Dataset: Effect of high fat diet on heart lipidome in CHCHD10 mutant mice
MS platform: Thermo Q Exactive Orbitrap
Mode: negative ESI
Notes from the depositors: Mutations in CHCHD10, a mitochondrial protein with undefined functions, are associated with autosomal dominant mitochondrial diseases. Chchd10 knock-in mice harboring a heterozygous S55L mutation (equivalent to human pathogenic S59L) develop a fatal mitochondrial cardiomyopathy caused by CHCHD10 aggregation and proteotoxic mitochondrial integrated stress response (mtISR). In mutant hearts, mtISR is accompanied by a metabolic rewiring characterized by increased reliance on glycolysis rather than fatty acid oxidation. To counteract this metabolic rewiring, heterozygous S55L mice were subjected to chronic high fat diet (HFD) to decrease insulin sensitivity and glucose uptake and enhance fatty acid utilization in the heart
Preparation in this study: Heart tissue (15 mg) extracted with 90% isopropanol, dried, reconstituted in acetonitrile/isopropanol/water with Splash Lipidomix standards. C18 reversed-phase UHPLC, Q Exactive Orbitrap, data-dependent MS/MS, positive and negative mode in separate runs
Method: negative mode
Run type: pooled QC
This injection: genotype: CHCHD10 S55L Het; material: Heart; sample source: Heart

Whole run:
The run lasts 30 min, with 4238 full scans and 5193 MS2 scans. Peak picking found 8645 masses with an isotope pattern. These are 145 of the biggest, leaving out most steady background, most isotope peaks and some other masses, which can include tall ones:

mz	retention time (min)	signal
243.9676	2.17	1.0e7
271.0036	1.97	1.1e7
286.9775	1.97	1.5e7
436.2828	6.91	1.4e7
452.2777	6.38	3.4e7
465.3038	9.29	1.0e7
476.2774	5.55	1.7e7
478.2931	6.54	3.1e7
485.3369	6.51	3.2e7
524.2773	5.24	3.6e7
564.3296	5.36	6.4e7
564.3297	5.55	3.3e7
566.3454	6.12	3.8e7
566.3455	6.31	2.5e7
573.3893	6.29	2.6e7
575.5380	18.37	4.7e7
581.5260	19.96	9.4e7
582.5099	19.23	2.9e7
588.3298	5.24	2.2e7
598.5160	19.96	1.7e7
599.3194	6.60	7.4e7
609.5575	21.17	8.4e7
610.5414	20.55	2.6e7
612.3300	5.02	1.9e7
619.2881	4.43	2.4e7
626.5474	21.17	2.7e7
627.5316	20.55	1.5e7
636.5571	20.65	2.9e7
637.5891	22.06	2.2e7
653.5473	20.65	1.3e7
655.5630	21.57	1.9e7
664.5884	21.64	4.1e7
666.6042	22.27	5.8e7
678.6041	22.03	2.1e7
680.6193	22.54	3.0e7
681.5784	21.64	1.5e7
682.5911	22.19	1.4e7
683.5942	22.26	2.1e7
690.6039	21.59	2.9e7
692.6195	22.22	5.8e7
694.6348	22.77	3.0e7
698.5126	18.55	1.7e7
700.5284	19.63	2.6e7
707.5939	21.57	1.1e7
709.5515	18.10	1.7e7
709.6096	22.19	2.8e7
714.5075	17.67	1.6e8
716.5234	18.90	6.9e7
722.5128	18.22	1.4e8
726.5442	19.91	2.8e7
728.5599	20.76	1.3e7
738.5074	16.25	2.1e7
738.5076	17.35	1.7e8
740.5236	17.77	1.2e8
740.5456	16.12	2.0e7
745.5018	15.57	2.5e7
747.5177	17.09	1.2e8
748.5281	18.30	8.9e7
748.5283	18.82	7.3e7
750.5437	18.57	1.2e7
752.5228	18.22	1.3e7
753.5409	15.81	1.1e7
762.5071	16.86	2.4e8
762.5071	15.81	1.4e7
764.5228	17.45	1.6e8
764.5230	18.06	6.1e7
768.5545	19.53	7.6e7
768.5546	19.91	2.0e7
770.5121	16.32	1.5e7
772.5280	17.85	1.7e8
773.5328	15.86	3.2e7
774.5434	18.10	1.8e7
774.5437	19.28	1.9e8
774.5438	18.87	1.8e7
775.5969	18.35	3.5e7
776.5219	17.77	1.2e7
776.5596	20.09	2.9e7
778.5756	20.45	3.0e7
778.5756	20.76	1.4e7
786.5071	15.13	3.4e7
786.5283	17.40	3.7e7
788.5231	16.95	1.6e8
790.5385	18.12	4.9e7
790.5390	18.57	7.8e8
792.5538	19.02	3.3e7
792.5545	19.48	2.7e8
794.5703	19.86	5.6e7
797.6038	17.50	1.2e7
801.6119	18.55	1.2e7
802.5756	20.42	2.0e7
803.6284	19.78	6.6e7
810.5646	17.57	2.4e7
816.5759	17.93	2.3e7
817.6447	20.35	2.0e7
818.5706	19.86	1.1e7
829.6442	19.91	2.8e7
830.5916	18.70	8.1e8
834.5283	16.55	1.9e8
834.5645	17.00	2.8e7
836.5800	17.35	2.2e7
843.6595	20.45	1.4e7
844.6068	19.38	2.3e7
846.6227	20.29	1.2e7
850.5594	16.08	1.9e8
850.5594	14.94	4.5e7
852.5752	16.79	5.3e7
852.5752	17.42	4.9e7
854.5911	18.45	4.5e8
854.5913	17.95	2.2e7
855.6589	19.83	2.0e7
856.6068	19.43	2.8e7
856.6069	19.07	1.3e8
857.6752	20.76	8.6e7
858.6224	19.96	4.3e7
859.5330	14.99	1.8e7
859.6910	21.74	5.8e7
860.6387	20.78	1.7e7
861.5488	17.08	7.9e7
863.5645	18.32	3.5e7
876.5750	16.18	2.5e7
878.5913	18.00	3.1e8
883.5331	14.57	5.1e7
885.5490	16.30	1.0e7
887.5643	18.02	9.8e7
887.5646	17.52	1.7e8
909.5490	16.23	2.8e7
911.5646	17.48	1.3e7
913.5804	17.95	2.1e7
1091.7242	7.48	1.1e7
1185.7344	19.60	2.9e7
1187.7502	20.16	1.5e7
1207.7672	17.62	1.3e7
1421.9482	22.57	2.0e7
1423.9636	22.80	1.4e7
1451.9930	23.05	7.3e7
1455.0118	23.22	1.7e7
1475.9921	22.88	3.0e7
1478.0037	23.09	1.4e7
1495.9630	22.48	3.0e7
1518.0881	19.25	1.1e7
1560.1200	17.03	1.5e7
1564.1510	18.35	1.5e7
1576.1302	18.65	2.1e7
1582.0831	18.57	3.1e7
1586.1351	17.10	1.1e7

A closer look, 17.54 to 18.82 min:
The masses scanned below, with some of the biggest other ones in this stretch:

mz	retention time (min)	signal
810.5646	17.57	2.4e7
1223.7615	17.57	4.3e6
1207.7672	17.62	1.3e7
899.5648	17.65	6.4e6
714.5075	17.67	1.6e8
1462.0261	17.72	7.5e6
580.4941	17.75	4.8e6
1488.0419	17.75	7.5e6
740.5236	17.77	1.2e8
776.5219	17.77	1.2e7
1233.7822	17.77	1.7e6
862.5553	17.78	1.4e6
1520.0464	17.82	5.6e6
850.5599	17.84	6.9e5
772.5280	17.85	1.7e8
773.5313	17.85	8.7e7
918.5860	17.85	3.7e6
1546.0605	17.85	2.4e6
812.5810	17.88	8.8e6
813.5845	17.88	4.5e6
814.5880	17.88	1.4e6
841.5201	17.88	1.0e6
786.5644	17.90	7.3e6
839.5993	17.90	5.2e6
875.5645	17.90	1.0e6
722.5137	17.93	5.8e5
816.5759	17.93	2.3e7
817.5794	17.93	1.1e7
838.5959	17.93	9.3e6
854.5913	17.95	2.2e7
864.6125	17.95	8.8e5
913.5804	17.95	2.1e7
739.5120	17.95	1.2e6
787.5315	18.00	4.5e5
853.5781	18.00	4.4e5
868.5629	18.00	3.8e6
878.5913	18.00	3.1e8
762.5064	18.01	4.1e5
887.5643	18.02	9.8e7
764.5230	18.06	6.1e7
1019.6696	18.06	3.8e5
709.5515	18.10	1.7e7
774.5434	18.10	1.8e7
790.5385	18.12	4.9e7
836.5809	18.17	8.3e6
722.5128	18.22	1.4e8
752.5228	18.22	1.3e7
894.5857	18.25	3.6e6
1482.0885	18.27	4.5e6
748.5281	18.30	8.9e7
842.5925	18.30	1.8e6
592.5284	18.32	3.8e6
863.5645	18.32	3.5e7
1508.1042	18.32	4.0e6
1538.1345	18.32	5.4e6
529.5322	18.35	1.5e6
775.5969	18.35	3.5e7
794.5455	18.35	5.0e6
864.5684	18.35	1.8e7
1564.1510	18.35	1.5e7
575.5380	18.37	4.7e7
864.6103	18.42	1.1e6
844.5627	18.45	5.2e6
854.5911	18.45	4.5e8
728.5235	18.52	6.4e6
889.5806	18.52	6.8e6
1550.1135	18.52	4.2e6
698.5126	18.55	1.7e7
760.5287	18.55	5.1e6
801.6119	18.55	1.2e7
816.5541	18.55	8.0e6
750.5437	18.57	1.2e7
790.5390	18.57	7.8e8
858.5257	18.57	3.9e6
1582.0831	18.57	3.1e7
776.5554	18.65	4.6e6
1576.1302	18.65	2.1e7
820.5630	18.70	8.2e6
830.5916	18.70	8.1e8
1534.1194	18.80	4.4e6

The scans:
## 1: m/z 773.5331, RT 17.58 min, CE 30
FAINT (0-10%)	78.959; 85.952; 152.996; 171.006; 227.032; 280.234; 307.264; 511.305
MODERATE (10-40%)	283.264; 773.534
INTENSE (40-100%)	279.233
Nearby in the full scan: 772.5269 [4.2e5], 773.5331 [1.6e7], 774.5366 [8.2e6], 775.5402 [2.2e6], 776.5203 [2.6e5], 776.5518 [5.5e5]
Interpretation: [M-H]- of PG 18:0_18:2, C42H79O10P (rule-based lipid annotation). Double-bond positions are not determined.
Annotated peaks: 152.996 = C3H6O5P- | 279.233 = C18H31O2- | 283.264 = C18H35O2- | 307.264 = C20H35O2- | 773.534 = C42H78O10P- (precursor)

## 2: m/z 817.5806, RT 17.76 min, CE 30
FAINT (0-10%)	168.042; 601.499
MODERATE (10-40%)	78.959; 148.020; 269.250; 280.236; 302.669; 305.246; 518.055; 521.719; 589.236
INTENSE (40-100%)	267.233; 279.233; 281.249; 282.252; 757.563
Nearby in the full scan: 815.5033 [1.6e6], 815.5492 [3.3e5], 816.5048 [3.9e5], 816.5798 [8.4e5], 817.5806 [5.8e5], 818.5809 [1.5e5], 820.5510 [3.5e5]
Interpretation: Best ion formula, uncertain: C44H83NO10P-.

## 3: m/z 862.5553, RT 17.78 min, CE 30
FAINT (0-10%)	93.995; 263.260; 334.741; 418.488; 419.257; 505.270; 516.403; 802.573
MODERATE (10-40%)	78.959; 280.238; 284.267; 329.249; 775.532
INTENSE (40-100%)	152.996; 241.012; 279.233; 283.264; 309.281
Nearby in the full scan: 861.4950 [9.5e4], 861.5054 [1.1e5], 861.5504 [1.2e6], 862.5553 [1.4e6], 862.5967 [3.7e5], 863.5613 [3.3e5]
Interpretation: Probably PI 36:2, C45H83O13P, as [M-H]-. The selected precursor is its M+1 isotope peak. Estimated probability 0.89.

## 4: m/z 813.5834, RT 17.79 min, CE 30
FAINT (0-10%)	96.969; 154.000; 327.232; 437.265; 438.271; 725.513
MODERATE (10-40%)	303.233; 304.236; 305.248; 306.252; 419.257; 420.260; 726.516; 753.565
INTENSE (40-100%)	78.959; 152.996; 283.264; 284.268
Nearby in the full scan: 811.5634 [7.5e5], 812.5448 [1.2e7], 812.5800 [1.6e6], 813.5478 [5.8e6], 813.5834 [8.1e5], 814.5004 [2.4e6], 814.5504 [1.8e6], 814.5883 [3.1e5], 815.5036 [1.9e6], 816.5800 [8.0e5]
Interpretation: Probably PC O-36:4, C44H82NO7P, as [M+HCOO]-. The selected precursor is its M+1 isotope peak. Estimated probability 0.89. The spectrum may be mixed.

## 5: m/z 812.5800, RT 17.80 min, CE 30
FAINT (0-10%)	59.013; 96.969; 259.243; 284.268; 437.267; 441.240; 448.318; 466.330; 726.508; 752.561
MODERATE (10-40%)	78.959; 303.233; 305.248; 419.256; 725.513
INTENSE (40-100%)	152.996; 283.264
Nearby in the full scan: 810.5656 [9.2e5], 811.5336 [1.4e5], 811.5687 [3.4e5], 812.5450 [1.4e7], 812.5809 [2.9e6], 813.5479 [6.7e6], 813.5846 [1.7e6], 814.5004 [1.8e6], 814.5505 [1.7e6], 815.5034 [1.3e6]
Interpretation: Best ion formula, uncertain: C45H83NO9P-. Estimated probability 0.69. The spectrum may be mixed.
Annotated peaks: 78.959 = O3P- | 96.969 = H2O4P- | 152.996 = C3H6O5P- | 283.264 = C18H35O2- | 303.233 = C20H31O2- | 305.248 = C20H33O2- | 419.256 = C21H40O6P- | 437.267 = C21H42O7P- | 441.240 = C23H38O6P- | 466.330 = C23H49NO6P- | 725.513 = C41H74O8P- (C4H9NO lost) | 752.561 = C43H79NO7P- (C2H4O2 lost)

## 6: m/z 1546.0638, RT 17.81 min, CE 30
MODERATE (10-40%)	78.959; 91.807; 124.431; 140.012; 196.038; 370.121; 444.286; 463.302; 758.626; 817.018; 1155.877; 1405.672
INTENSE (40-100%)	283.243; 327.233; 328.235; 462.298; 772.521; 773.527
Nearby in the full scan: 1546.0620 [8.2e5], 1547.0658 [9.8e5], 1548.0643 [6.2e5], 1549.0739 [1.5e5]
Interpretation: The ion is C90H151N2O14P2-. This ion alone may not settle the call.

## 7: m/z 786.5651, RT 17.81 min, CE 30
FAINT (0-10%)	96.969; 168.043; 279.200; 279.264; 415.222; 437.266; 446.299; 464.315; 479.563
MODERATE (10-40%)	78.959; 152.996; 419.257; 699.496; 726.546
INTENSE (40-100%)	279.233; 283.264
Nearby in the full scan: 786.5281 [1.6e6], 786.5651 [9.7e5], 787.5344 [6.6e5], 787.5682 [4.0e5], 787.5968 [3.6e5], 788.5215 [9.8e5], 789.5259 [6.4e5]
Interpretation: Best ion formula, uncertain: C43H81NO9P-. Estimated probability 0.56. The spectrum may be mixed.
Annotated peaks: 78.959 = O3P- | 152.996 = C3H6O5P- | 279.233 = C18H31O2- | 283.264 = C18H35O2- | 437.266 = C21H42O7P- | 464.315 = C23H47NO6P- | 699.496 = C39H72O8P- (C4H9NO lost) | 726.546 = C41H77NO7P- (C2H4O2 lost)

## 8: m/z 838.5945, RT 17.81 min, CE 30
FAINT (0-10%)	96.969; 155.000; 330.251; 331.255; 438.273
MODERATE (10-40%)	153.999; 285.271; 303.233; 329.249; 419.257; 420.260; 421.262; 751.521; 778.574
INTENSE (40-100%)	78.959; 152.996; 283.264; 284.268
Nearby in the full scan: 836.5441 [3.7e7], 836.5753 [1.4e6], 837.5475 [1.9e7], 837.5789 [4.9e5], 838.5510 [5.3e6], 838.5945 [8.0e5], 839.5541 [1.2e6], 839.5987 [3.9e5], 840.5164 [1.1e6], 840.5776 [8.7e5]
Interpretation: C47H85NO9P-; most likely C46H84NO7P as [M+HCOO]-. No structure assigned. Estimated probability 0.87. Likely class: Glycerophospholipids. This scan alone may not settle the call. The spectrum may be mixed.
Annotated peaks: 78.959 = O3P- | 96.969 = H2O4P- | 152.996 = C3H6O5P- | 283.264 = C18H35O2- | 303.233 = C20H31O2- | 329.249 = C22H33O2- | 419.257 = C21H40O6P- | 421.262 = C27H35NO3-• | 778.574 = C45H81NO7P- (C2H4O2 lost)

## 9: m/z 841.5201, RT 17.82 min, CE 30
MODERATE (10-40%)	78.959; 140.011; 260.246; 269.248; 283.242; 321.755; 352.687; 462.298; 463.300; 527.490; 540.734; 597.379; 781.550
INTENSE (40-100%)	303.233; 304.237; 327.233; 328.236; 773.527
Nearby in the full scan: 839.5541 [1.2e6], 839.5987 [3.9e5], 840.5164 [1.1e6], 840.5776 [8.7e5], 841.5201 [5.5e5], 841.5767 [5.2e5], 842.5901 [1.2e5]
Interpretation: This mass peaks at the same time as that of scan 1, and the two masses fit one molecule, C42H79O10P, as [M-H]- there and [M-H+HCOONa]- here. That would make the ion C43H79NaO12P-.

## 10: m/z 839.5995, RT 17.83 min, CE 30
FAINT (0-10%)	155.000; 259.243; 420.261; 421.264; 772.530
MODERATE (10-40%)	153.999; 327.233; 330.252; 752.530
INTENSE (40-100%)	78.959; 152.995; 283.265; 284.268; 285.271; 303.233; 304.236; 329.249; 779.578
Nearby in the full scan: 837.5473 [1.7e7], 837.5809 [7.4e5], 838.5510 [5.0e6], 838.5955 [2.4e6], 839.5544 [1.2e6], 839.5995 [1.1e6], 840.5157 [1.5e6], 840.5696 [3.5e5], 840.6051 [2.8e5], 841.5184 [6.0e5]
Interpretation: The ion is C47H85NO9P-. The selected precursor is its M+1 isotope peak. The spectrum may be mixed.

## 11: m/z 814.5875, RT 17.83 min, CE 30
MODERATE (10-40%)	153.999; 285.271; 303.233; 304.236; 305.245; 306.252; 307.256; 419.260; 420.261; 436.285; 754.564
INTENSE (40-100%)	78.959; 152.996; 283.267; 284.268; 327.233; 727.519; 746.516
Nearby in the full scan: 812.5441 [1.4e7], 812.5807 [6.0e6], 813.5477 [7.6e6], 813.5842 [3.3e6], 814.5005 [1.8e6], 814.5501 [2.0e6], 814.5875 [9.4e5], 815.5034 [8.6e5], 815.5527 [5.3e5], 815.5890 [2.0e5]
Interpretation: Best ion formula, uncertain: C45H83NO9P-. The selected precursor is its M+2 isotope peak. The spectrum may be mixed.

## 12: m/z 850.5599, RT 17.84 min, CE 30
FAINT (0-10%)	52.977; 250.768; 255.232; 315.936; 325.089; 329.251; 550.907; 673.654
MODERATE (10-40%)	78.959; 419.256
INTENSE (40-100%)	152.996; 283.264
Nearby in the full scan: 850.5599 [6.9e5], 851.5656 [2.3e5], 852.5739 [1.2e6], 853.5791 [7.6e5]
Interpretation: Best ion formula, uncertain: C47H81NO10P-. This scan alone may not settle the call. Estimated probability 0.80.
Annotated peaks: 78.959 = O3P- | 152.996 = C3H6O5P- | 255.232 = C16H31O2- | 283.264 = C18H35O2- | 419.256 = C21H40O6P-

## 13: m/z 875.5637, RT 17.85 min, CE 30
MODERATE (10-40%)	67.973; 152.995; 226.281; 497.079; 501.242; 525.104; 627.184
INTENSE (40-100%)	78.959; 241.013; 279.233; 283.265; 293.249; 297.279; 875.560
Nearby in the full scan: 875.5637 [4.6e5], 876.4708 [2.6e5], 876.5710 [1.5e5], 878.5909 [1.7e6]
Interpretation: [M-H]- of PI 37:2, C46H85O13P (rule-based lipid annotation). Only the total of carbons and double bonds is known.
Annotated peaks: 78.959 = O3P- | 152.995 = C3H6O5P- | 241.013 = C6H10O8P- | 279.233 = C18H31O2- | 283.265 = C18H35O2- | 293.249 = C19H33O2- | 297.279 = C19H37O2- | 875.560 = C46H84O13P- (precursor)

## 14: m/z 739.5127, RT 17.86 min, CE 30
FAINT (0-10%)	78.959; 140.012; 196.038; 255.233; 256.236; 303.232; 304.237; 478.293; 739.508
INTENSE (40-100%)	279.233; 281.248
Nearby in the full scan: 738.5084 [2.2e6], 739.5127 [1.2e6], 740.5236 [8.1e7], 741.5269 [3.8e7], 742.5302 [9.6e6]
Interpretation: Probably PE 36:4, C41H74NO8P, as [M-H]-. The selected precursor is its M+1 isotope peak. Estimated probability 0.84.

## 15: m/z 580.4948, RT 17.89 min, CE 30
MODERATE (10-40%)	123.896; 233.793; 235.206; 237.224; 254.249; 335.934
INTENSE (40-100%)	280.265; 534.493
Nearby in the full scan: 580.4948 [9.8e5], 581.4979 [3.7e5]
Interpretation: The ion is C35H66NO5-. This scan alone may not settle the call.

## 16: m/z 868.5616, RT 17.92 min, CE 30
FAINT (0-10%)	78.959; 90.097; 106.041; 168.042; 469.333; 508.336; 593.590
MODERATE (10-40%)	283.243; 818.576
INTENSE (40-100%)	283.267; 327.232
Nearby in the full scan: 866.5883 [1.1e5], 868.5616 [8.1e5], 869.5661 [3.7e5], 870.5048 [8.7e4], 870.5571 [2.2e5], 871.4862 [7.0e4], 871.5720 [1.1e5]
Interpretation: Best ion formula, uncertain: C48H84ClNO8P-.

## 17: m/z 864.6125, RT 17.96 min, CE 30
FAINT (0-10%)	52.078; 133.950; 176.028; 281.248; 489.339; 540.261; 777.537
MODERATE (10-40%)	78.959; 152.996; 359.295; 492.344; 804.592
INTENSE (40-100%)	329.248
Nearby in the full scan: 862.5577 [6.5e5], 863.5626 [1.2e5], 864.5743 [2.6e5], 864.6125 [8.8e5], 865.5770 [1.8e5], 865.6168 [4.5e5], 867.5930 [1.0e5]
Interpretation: C49H87NO9P-; most likely C48H86NO7P as [M+HCOO]-. No structure assigned. Estimated probability 0.87. Likely class: Glycerophospholipids.
Annotated peaks: 78.959 = O3P- | 152.996 = C3H6O5P- | 281.248 = C18H33O2- | 329.248 = C22H33O2- | 359.295 = C24H39O2- | 492.344 = C25H51NO6P- | 804.592 = C47H83NO7P- (C2H4O2 lost)

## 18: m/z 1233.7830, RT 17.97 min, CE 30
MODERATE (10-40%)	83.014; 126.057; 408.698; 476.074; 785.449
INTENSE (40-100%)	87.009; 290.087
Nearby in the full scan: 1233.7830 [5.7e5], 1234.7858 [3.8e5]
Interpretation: C63H113N2O21-; most likely C63H114N2O21 as [M-H]-. No structure assigned. Estimated probability 0.84. Likely class: Sphingolipids.
Chance of each structure for C63H114N2O21 [M-H]-: GM3 d20:1/20:1, CCCCCCCCC=CCCCCCCCCCC(=O)NC(COC1OC(CO)C(OC2OC(CO)C(O)C(OC3(C(=O)O)CC(O)C(NC(C)=O)C(C(O)C(O)CO)O3)C2O)C(O)C1O)C(O)C=CCCCCCCCCCCCCCCC (0.12) | GM3 d18:0/22:2, CCCCCC=CCC=CCCCCCCCCCCCC(=O)NC(COC1OC(CO)C(OC2OC(CO)C(O)C(OC3(C(=O)O)CC(O)C(NC(C)=O)C(C(O)C(O)CO)O3)C2O)C(O)C1O)C(O)CCCCCCCCCCCCCCC (0.09) | other (0.79)
Annotated peaks: 83.014 = C4H3O2- | 87.009 = C3H3O3- | 126.057 = C6H8NO2- | 290.087 = C11H16NO8- | 476.074 = C10H22NO20- | 785.449 = C32H69N2O19-

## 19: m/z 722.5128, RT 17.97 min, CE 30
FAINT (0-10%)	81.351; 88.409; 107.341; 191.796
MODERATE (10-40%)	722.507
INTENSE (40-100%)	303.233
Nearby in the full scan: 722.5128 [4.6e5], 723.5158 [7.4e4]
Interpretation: C41H73NO7P-; most likely C41H74NO7P as [M-H]-. No structure assigned. Estimated probability 0.93. Likely class: Glycerophospholipids. This scan alone may not settle the call.
Annotated peaks: 303.233 = C20H31O2- | 722.507 = C41H73NO7P- (precursor)

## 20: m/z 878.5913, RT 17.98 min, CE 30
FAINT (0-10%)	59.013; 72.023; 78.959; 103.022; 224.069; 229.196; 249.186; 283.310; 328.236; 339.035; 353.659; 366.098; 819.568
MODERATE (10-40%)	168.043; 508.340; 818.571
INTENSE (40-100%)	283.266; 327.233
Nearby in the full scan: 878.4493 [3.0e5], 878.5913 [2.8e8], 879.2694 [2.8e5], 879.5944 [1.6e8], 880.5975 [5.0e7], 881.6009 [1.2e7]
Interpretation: The ion is C49H85NO10P-. Estimated probability 1.00. Likely class: Glycerophospholipids.
Annotated peaks: 59.013 = C2H3O2- | 78.959 = O3P- | 168.043 = C4H11NO4P- | 224.069 = C7H15NO5P- | 229.196 = C17H25- | 327.233 = C22H31O2- | 508.340 = C25H51NO7P- | 818.571 = C47H81NO8P- (C2H4O2 lost)

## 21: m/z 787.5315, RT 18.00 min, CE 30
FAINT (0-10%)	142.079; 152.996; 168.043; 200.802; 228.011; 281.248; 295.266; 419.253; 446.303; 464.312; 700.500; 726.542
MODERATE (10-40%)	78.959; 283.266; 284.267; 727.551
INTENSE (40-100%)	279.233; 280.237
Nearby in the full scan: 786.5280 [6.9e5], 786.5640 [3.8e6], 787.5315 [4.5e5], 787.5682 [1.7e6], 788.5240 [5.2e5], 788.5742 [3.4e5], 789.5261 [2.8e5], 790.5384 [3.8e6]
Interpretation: The ion is C42H77NO10P-. The selected precursor is its M+1 isotope peak. The spectrum may be mixed.

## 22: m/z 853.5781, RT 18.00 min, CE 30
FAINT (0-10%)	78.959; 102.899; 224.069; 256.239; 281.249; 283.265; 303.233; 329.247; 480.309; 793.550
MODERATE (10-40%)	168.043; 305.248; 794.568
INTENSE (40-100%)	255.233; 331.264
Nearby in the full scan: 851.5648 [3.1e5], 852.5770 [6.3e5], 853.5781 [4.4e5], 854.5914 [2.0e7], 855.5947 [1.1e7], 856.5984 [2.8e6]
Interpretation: A weak lead: PC 38:5, C46H82NO8P, [M+HCOO]-. The selected precursor is its M+1 isotope peak. Estimated probability 0.50.

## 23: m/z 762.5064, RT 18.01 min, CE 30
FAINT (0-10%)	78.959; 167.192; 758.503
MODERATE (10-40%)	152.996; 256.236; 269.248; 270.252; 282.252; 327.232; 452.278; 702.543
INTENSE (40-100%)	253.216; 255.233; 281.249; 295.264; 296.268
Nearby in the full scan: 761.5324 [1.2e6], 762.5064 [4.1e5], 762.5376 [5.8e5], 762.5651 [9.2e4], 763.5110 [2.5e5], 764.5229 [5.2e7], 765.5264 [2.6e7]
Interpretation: Probably PE 36:3, C41H76NO8P, as [M+Na-2H]-. This ion alone may not settle the call. Estimated probability 0.74. The spectrum may be mixed.
Annotated peaks: 78.959 = O3P- | 253.216 = C16H29O2- | 255.233 = C16H31O2- | 269.248 = C17H33O2- | 281.249 = C18H33O2- | 295.264 = C19H35O2- | 327.232 = C22H31O2-

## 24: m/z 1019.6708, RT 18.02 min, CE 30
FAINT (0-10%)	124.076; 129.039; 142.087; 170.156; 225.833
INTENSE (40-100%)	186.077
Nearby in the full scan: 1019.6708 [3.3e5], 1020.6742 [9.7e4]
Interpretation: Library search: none. Formula: undetermined.

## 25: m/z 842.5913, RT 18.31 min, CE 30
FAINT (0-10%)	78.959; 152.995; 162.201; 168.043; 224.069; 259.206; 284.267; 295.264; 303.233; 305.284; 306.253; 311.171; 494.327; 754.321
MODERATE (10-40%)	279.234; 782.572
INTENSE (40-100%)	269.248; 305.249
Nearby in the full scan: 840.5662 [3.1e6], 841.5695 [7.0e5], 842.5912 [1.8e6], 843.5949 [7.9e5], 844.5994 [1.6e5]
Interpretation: PC 17:0_20:3, C45H84NO8P, [M+HCOO]-; phosphatidylcholine by its class-specific fragments.
Annotated peaks: 269.248 = C17H33O2- | 279.234 = C18H31O2- | 305.249 = C20H33O2- | 782.572 = C44H81NO8P- (C2H4O2 lost)

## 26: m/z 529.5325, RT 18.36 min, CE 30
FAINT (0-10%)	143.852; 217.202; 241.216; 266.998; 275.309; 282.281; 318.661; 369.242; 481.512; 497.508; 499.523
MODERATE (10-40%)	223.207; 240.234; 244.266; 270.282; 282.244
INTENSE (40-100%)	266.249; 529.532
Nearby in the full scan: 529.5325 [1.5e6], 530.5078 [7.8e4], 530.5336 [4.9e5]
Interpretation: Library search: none. Formula candidates: C32H69N2O3-, score 0.26.

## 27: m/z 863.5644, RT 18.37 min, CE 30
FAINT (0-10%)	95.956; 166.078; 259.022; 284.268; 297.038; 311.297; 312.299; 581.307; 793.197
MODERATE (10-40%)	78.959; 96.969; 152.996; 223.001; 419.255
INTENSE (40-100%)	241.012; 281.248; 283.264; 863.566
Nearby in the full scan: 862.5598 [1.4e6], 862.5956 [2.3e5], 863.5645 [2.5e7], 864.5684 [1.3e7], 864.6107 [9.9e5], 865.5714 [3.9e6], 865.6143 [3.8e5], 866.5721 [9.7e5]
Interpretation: [M-H]- of PS 42:6, C48H82NO10P. The selected precursor is its M+1 isotope peak. Estimated probability 0.91.

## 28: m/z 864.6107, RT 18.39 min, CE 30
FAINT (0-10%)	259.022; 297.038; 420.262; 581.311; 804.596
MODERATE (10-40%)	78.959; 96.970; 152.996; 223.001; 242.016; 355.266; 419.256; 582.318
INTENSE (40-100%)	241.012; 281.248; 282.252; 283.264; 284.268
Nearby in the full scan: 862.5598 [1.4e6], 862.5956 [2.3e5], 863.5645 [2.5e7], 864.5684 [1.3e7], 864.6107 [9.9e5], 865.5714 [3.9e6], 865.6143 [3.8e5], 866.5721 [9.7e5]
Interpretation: Best ion formula, uncertain: C49H87NO9P-. The spectrum may be mixed.
Annotated peaks: 78.959 = O3P- | 96.970 = H2O4P- | 152.996 = C3H6O5P- | 223.001 = C6H8O7P- | 241.012 = C6H10O8P- | 259.022 = C6H12O9P- | 281.248 = C18H33O2- | 283.264 = C18H35O2- | 419.256 = C21H40O6P- | 582.318 = C30H49NO8P-

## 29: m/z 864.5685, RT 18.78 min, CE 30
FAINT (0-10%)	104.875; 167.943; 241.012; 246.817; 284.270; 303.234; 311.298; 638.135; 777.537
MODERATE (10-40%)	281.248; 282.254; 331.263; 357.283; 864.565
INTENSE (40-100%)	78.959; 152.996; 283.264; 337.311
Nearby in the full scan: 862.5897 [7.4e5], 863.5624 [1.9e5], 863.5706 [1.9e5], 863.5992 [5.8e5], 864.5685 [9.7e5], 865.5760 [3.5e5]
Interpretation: [M-H]- of PI 36:1, C45H85O13P. The selected precursor is its M+1 isotope peak. Estimated probability 0.92.

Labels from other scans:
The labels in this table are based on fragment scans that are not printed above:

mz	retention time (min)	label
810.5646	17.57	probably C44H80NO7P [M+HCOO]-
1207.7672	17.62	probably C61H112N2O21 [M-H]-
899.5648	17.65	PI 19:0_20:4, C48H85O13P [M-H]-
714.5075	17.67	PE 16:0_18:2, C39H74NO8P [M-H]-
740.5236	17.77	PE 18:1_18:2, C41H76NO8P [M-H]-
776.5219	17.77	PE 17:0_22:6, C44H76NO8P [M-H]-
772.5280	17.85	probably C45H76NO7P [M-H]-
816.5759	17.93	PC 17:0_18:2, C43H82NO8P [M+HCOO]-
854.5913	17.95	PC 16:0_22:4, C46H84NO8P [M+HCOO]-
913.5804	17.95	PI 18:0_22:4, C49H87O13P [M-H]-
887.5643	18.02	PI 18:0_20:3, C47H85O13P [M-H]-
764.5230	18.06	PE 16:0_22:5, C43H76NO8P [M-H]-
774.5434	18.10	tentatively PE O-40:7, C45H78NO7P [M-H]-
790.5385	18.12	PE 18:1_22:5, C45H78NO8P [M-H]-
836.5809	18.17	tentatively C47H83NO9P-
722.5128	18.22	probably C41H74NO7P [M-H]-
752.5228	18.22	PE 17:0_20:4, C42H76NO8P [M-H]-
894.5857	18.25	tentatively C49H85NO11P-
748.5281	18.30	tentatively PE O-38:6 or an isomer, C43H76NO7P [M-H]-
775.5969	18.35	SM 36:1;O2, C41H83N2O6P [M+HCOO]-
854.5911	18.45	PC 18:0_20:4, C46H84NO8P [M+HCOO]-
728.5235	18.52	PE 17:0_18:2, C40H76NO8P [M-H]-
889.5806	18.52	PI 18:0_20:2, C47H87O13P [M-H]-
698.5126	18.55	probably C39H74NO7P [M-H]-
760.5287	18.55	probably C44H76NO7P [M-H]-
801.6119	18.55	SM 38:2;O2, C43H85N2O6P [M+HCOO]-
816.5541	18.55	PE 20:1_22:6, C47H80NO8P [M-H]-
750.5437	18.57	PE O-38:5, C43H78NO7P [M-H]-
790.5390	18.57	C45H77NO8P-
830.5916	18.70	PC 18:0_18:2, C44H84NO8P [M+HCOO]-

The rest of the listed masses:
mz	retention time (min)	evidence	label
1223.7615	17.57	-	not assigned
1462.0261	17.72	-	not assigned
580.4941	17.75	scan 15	probably C35H66NO5-
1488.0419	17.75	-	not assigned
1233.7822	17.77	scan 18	probably C63H114N2O21 [M-H]-
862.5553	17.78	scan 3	perhaps an isotope peak of C45H82O13P-
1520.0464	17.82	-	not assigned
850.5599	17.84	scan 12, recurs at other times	tentatively C47H81NO10P- (perhaps background, or a peak's tail)
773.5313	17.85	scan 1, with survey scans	probably an isotope peak of 772.5280, and not the ion that its scan alone suggests
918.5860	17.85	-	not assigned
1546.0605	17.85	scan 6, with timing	probably [2M-H]- of the molecule that gives 772.5280 (C45H76NO7P)
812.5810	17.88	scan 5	tentatively C45H83NO9P- (the spectrum may be mixed)
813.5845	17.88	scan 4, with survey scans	probably an isotope peak of 812.5810
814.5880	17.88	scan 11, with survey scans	probably an isotope peak of 812.5810
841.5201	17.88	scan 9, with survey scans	probably an isotope peak of 840.5158, and not the ion that its scan alone suggests
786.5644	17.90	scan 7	tentatively C43H81NO9P- (the spectrum may be mixed)
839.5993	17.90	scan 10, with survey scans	probably an isotope peak of 838.5959
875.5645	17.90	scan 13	PI 37:2, C46H85O13P [M-H]-
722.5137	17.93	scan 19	probably C41H74NO7P [M-H]-
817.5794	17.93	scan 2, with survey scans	probably an isotope peak of 816.5759
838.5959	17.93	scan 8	probably C46H84NO7P [M+HCOO]- (the spectrum may be mixed)
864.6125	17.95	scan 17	probably C48H86NO7P [M+HCOO]-
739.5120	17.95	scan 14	perhaps an isotope peak of C41H73NO8P-
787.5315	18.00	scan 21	perhaps an isotope peak of C42H77NO10P-
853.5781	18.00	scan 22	perhaps an isotope peak of C47H83NO10P-
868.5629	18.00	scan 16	tentatively C48H84ClNO8P-
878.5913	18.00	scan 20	C49H85NO10P-
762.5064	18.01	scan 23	likely PE 36:3, C41H76NO8P [M+Na-2H]- (the spectrum may be mixed)
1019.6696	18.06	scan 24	not assigned
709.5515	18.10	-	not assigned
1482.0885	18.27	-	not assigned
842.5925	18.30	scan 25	PC 17:0_20:3, C45H84NO8P [M+HCOO]-
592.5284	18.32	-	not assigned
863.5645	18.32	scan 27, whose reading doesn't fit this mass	not assigned
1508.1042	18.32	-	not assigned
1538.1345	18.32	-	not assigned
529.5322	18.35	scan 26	not assigned
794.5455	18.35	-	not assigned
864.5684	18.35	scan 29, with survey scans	probably an isotope peak of 863.5645
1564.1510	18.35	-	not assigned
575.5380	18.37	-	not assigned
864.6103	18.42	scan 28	tentatively C49H87NO9P- (the spectrum may be mixed)
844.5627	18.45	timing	probably [M+Cl]- of the molecule that gives 854.5911 (PC 18:0_20:4)
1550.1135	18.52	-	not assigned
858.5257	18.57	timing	probably [M-H+HCOONa]- of the molecule that gives 790.5390 (C45H78NO8P)
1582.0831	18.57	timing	probably [2M-H]- of the molecule that gives 790.5390 (C45H78NO8P)
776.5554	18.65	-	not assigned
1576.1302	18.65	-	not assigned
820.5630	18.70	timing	probably [M+Cl]- of the molecule that gives 830.5916 (PC 18:0_18:2)
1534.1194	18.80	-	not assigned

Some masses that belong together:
- At 17.85 min, 2 masses probably come from one molecule, C45H76NO7P: 772.5280 [M-H]- and 1546.0605 [2M-H]-.
- At 18.45 min, 2 masses probably come from one molecule, PC 18:0_20:4 (C46H84NO8P): 854.5911 [M+HCOO]- and 844.5627 [M+Cl]-.
- At 18.57 min, 3 masses probably come from one molecule, C45H78NO8P: 790.5390 [M-H]-, 858.5257 [M-H+HCOONa]- and 1582.0831 [2M-H]-.
- At 18.70 min, 2 masses probably come from one molecule, PC 18:0_18:2 (C44H84NO8P): 830.5916 [M+HCOO]- and 820.5630 [M+Cl]-.